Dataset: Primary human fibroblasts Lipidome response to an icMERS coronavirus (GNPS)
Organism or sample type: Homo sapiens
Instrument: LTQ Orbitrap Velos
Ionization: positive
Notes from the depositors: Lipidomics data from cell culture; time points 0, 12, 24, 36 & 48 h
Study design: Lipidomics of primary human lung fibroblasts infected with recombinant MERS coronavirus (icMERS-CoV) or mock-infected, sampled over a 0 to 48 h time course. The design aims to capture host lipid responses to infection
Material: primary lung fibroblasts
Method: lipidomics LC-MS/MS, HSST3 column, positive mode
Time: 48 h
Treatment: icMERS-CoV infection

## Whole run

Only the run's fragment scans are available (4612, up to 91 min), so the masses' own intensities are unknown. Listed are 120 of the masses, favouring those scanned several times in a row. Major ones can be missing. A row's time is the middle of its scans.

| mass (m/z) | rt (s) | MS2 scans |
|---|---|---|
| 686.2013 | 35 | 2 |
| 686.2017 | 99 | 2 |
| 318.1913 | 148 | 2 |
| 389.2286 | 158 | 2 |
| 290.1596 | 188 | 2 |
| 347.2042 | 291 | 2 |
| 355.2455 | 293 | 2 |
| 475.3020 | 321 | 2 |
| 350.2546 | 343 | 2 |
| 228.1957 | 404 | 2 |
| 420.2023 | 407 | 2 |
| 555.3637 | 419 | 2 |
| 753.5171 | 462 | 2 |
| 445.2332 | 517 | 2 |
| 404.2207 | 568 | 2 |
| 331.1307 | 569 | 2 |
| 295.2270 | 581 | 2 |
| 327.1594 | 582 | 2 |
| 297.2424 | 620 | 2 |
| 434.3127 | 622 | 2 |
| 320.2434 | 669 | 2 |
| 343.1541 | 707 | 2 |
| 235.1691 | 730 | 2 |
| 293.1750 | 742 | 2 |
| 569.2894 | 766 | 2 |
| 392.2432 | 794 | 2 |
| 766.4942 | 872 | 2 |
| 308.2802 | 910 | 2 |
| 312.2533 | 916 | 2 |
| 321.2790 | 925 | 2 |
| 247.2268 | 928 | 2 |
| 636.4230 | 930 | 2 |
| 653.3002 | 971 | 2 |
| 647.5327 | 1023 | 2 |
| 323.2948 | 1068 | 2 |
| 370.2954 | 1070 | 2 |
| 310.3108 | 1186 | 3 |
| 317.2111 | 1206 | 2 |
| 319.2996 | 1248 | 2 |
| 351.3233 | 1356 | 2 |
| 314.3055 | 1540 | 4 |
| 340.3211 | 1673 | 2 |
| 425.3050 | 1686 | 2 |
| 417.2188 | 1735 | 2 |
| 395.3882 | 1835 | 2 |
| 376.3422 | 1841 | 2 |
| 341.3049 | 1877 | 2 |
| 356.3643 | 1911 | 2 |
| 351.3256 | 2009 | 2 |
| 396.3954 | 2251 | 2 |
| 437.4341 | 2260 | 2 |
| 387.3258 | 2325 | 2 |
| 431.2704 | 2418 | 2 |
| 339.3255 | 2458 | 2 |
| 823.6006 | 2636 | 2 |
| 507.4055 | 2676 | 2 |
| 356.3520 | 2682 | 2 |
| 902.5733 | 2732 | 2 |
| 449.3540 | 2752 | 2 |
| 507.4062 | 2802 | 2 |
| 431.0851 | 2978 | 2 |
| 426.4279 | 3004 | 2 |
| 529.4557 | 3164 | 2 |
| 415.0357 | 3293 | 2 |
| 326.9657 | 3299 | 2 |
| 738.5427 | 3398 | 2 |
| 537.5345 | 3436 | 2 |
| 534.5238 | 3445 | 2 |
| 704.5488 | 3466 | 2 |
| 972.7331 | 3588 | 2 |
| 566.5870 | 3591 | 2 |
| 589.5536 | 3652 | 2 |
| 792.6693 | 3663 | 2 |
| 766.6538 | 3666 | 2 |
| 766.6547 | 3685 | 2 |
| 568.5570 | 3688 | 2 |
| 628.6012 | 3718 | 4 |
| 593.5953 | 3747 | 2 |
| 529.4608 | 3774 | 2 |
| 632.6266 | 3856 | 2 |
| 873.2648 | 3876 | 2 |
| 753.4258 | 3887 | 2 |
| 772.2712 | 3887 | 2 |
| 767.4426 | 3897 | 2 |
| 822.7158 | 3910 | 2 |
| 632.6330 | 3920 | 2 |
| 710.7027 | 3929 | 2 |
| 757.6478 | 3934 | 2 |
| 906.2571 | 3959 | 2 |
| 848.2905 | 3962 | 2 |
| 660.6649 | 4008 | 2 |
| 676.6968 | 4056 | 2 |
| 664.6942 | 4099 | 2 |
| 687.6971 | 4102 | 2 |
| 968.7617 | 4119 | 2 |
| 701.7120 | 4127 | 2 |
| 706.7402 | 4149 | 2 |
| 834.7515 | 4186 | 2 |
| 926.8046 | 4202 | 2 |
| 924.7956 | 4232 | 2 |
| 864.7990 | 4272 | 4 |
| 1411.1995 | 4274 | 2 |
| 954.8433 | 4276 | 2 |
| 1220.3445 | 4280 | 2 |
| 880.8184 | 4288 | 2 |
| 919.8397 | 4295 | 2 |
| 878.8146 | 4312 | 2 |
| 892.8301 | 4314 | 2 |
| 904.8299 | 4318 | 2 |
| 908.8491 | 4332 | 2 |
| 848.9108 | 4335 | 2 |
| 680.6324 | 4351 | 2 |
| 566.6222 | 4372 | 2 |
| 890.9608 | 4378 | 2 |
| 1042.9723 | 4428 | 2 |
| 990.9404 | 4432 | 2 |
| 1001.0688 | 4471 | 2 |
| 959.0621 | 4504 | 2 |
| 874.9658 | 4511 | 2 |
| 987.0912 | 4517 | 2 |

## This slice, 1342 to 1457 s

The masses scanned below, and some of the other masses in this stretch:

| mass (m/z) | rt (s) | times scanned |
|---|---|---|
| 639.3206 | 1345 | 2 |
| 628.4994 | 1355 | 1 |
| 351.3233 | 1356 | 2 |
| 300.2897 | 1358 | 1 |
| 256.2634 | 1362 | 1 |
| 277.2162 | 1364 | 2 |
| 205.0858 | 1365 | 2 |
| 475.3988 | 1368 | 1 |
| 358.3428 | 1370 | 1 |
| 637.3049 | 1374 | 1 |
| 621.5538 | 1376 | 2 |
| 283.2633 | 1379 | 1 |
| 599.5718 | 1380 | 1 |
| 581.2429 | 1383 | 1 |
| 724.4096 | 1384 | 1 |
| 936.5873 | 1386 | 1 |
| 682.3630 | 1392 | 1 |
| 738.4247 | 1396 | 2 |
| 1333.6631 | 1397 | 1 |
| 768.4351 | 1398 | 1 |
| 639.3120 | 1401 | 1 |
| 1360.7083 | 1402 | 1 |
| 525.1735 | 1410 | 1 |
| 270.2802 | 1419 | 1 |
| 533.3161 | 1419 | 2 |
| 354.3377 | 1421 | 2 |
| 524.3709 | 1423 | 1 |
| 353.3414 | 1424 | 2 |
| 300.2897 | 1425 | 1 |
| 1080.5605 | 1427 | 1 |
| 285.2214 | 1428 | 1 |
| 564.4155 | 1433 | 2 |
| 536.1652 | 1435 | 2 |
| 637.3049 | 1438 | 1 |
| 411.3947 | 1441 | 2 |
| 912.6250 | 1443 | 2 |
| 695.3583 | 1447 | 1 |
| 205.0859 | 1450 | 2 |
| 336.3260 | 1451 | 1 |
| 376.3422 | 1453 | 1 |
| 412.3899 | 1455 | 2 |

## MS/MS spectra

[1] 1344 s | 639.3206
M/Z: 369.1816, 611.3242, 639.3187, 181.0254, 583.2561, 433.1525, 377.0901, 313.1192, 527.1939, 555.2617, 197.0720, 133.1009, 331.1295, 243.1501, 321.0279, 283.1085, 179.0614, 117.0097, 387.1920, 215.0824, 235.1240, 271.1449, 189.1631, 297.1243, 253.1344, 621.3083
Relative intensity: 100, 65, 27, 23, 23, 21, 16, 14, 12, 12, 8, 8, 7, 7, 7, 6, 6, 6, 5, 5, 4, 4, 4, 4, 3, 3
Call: Precursor loses CO to 611.3242, C4H8 to 583.2561. Low-mass fragments fit 133.1009 C10H13+.

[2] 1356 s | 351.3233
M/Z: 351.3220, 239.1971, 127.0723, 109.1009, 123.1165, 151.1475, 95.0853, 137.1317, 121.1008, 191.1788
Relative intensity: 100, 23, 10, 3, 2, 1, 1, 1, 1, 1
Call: Tentative composition C19H39N6+. This scan alone may not settle the call. Estimated probability 0.67.
Possible structures for C19H38N6 [M+H]+ (probability):
  CC(C)(C)CC(C)(C)Nc1nc(N)nc(NC(C)(C)CC(C)(C)C)n1 (in silico), p=0.12
  something else, p=0.88
Peaks:
  351.3220 = precursor
  239.1971 = C11H23N6+ loss of C8H16
  151.1475 = C11H19+
  137.1317 = C10H17+
  123.1165 = C9H15+
  109.1009 = C8H13+
  95.0853 = C7H11+

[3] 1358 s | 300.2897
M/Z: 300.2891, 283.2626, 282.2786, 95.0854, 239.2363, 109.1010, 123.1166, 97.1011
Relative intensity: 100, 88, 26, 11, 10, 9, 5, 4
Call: [M+H]+ of C18H37NO2; probably Palmitoylethanolamide, CCCCCCCCCCCCCCCC(=O)NCCO or a near isomer. Estimated probability 0.74. Class: Organonitrogen compounds.
Peaks:
  300.2891 = precursor
  283.2626 = C18H35O2+ loss of NH3
  282.2786 = C18H36NO+ loss of H2O
  239.2363 = C16H31O+ loss of C2H7NO
  123.1166 = C9H15+
  109.1010 = C8H13+
  97.1011 = C7H13+
  95.0854 = C7H11+

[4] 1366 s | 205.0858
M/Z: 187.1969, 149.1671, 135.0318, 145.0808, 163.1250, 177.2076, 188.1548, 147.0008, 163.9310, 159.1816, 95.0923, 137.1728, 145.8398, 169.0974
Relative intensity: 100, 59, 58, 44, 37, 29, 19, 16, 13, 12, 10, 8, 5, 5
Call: Composition C12H13O3+; not identified further. This scan alone may not settle the call. Much of the strong signal is not assigned to this ion.

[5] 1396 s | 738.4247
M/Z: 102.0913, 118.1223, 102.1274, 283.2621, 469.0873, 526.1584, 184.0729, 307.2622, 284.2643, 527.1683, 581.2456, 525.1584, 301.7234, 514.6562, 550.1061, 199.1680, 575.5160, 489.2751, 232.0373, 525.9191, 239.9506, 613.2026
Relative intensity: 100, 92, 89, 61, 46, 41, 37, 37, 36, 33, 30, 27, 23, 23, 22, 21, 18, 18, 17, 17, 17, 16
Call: Tentative formulas, best first: C35H64NO15+ 0.11. Low-mass fragments fit 118.1223 C6H16NO+, 102.1274 C6H16N+.

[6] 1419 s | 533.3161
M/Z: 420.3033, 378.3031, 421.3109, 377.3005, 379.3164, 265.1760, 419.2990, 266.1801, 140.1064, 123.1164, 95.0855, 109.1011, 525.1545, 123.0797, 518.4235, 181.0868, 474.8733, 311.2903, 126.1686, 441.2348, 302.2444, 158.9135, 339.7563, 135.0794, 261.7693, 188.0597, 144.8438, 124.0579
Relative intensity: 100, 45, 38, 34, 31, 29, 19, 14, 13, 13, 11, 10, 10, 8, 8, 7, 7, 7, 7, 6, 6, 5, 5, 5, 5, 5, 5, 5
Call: Low-mass fragments fit 123.1164 C9H15+, 109.1011 C8H13+, 95.0855 C7H11+.

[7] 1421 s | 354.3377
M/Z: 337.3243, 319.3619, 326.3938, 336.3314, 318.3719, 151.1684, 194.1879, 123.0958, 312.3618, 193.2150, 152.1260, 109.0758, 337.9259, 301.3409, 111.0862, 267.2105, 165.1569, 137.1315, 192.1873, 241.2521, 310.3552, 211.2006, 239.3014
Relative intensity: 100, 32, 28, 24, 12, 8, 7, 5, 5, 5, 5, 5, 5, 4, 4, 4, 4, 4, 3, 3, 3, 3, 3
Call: Composition C22H44NO2+; not identified further. This scan alone may not settle the call. Much of the strong signal is not assigned to this ion.

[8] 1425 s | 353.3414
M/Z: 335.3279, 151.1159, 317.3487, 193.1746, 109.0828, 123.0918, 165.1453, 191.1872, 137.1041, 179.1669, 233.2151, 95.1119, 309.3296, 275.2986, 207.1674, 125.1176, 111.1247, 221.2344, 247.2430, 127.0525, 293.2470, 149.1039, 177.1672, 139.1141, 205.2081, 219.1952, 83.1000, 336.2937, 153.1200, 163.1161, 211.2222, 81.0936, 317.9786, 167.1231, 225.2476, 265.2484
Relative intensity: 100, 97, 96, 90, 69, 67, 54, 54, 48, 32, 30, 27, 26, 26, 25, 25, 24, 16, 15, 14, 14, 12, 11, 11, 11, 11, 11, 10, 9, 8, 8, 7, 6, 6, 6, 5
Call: Tentative composition C23H45O2+. Much of the strong signal is not assigned to this ion.

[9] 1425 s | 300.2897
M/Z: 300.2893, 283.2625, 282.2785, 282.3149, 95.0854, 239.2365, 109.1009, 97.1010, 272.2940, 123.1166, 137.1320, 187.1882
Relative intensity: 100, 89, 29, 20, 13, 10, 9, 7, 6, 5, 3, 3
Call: [M+H]+ of C18H37NO2; a weak lead is Palmitoylethanolamide, CCCCCCCCCCCCCCCC(=O)NCCO or something close to it. Estimated probability 0.59. Class: Organonitrogen compounds.
Peaks:
  300.2893 = precursor
  283.2625 = C18H35O2+ loss of NH3
  282.2785 = C18H36NO+ loss of H2O
  272.2940 = C17H38NO+ loss of CO
  239.2365 = C16H31O+ loss of C2H7NO
  123.1166 = C9H15+
  109.1009 = C8H13+
  97.1010 = C7H13+
  95.0854 = C7H11+

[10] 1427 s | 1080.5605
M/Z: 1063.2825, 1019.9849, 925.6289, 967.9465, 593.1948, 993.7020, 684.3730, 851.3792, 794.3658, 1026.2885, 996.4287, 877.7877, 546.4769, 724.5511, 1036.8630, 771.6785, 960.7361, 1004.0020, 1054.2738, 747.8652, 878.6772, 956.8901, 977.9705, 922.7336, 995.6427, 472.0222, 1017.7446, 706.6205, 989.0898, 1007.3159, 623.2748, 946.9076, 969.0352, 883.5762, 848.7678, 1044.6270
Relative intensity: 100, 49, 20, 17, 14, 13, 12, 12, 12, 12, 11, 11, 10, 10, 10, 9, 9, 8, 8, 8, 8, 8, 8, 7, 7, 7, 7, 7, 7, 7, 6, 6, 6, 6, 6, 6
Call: Tentative composition C51H86NO23+. Much of the strong signal is not assigned to this ion.

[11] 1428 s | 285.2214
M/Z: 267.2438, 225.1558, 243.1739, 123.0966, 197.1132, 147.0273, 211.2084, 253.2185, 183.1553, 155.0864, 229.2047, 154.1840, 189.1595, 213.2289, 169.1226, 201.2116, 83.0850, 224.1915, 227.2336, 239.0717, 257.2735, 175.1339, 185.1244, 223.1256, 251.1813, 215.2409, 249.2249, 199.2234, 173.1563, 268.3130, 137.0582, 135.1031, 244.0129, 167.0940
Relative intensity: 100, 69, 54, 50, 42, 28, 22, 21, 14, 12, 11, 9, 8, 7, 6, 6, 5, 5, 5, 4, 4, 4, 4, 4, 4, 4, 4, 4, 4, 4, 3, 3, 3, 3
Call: Composition C20H29O+; not identified further. This scan alone may not settle the call. Much of the strong signal is not assigned to this ion.

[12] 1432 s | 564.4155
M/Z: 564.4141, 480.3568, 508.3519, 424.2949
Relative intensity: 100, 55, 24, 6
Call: Tentative composition C35H54N3O3+. Estimated probability 0.52.
Peaks:
  564.4141 = precursor
  508.3519 = C31H46N3O3+ loss of C4H8
  480.3568 = C30H46N3O2+ loss of C5H8O
  424.2949 = C26H38N3O2+ loss of C9H16O

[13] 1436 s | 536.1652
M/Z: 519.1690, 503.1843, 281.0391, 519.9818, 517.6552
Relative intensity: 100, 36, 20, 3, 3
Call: Reads as siloxane background ion. This scan alone may not settle the call. Estimated probability 0.93.

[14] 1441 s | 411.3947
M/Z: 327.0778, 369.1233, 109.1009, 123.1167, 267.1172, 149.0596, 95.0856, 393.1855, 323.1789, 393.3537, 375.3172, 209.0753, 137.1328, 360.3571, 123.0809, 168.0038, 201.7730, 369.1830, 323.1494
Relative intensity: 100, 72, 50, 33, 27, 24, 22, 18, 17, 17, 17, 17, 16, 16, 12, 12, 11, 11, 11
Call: Low-mass fragments fit 137.1328 C10H17+, 123.1167 C9H15+, 123.0809 C8H11O+, 109.1009 C8H13+, 95.0856 C7H11+.

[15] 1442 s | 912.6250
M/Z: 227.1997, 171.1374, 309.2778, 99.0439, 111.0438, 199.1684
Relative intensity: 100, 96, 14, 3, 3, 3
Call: Tentative composition C46H90NO16+. Estimated probability 0.57.
Peaks:
  309.2778 = C20H37O2+
  227.1997 = C14H27O2+
  171.1374 = C10H19O2+

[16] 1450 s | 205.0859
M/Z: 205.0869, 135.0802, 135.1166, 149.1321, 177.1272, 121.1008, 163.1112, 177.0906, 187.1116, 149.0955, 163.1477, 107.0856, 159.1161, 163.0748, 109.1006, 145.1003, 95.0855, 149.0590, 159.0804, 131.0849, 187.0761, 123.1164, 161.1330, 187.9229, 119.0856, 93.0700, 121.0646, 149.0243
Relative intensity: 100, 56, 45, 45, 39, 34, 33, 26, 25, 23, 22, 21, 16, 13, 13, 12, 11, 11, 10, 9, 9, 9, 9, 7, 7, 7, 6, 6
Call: Composition C12H13O3+; not identified further.

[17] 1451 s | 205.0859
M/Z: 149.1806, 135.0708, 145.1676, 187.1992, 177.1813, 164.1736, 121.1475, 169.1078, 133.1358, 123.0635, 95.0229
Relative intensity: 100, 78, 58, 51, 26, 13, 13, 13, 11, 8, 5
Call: Composition C12H13O3+; not identified further. This scan alone may not settle the call. Much of the strong signal is not assigned to this ion.

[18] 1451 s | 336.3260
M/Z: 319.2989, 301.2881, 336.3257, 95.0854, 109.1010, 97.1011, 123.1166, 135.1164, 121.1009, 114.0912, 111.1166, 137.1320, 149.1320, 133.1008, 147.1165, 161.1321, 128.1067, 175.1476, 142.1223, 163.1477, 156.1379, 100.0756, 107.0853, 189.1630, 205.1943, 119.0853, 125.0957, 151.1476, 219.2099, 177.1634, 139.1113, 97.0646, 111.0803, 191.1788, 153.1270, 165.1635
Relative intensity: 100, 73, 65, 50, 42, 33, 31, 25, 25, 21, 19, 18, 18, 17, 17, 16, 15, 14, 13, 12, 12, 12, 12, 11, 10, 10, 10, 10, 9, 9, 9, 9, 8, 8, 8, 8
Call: A weak lead: FA 22:2 amide, C22H41NO, [M+H]+. Estimated probability 0.80.
Peaks:
  336.3257 = precursor
  319.2989 = C22H39O+ loss of NH3
  301.2881 = C22H37+ loss of H2O + NH3
  219.2099 = C16H27+ loss of C6H15NO
  205.1943 = C15H25+ loss of C7H17NO
  191.1788 = C14H23+ loss of C8H19NO
  177.1634 = C13H21+ loss of C9H21NO
  175.1476 = C13H19+
  165.1635 = C12H21+ loss of C10H21NO
  163.1477 = C12H19+ loss of C10H23NO
  161.1321 = C12H17+
  156.1379 = C9H18NO+ loss of C13H24
  153.1270 = C10H17O+ loss of C12H25N
  151.1476 = C11H19+ loss of C11H23NO
  149.1320 = C11H17+ loss of C11H25NO
  147.1165 = C11H15+
  142.1223 = C8H16NO+ loss of C14H26
  139.1113 = C9H15O+ loss of C13H27N
  137.1320 = C10H17+ loss of C12H25NO
  135.1164 = C10H15+
  133.1008 = C10H13+
  128.1067 = C7H14NO+
  125.0957 = C8H13O+
  123.1166 = C9H15+
  121.1009 = C9H13+
  119.0853 = C9H11+
  114.0912 = C6H12NO+
  111.1166 = C8H15+
  111.0803 = C7H11O+
  109.1010 = C8H13+
  107.0853 = C8H11+
  100.0756 = C5H10NO+
  97.1011 = C7H13+
  97.0646 = C6H9O+
  95.0854 = C7H11+

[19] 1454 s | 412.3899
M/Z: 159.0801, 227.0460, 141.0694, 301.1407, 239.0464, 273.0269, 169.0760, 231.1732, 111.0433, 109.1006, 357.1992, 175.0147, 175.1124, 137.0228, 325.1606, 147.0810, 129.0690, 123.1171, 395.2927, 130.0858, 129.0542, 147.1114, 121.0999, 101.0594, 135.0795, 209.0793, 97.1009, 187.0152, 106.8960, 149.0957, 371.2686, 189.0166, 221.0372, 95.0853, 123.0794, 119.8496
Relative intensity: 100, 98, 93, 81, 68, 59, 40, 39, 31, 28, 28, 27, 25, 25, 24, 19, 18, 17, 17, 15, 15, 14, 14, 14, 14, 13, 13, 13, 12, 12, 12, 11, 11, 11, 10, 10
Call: Low-mass fragments fit 147.1114 C6H15N2O2+, 141.0694 C11H9+, 123.1171 C9H15+, 109.1006 C8H13+, 97.1009 C7H13+, 95.0853 C7H11+.

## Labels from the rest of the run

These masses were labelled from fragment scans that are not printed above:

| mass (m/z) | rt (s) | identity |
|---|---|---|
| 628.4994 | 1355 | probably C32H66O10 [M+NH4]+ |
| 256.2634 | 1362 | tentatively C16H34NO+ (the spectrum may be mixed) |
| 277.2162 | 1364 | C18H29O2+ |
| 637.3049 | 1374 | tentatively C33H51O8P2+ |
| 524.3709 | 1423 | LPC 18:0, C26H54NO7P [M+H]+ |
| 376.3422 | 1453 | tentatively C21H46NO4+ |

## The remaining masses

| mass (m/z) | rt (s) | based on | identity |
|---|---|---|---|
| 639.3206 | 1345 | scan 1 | unlabelled |
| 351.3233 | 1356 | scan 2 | tentatively C19H39N6+ |
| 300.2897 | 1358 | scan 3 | likely Palmitoylethanolamide or an isomer, C18H37NO2 [M+H]+ |
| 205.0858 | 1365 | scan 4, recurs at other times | probably C12H13O3+ (the spectrum may be mixed) (perhaps background, or a peak's tail) |
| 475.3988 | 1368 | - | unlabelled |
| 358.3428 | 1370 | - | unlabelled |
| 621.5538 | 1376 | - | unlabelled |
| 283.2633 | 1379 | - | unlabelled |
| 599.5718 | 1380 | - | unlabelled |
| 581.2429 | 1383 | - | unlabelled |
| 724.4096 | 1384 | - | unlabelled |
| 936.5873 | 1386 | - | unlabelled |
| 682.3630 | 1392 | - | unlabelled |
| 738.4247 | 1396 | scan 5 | unlabelled |
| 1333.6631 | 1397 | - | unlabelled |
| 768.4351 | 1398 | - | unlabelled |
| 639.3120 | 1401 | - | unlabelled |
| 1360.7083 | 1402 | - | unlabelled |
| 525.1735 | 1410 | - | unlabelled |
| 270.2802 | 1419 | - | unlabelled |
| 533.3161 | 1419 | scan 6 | unlabelled |
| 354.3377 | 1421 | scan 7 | probably C22H44NO2+ (the spectrum may be mixed) |
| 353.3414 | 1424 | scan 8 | tentatively C23H45O2+ (the spectrum may be mixed) |
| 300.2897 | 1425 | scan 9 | tentatively Palmitoylethanolamide or an isomer, C18H37NO2 [M+H]+ |
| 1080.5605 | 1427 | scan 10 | tentatively C51H86NO23+ (the spectrum may be mixed) |
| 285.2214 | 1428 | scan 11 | probably C20H29O+ (the spectrum may be mixed) |
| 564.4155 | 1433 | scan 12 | tentatively C35H54N3O3+ |
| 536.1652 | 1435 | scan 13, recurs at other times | probably a siloxane background ion (perhaps background, or a peak's tail) |
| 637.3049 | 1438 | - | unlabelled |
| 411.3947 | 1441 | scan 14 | unlabelled |
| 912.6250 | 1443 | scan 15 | tentatively C46H90NO16+ |
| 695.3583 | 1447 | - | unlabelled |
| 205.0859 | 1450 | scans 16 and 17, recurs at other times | probably C12H13O3+ (perhaps background, or a peak's tail) |
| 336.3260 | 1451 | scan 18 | tentatively FA 22:2 amide, C22H41NO [M+H]+, usually a lab contaminant |
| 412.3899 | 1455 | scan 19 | unlabelled |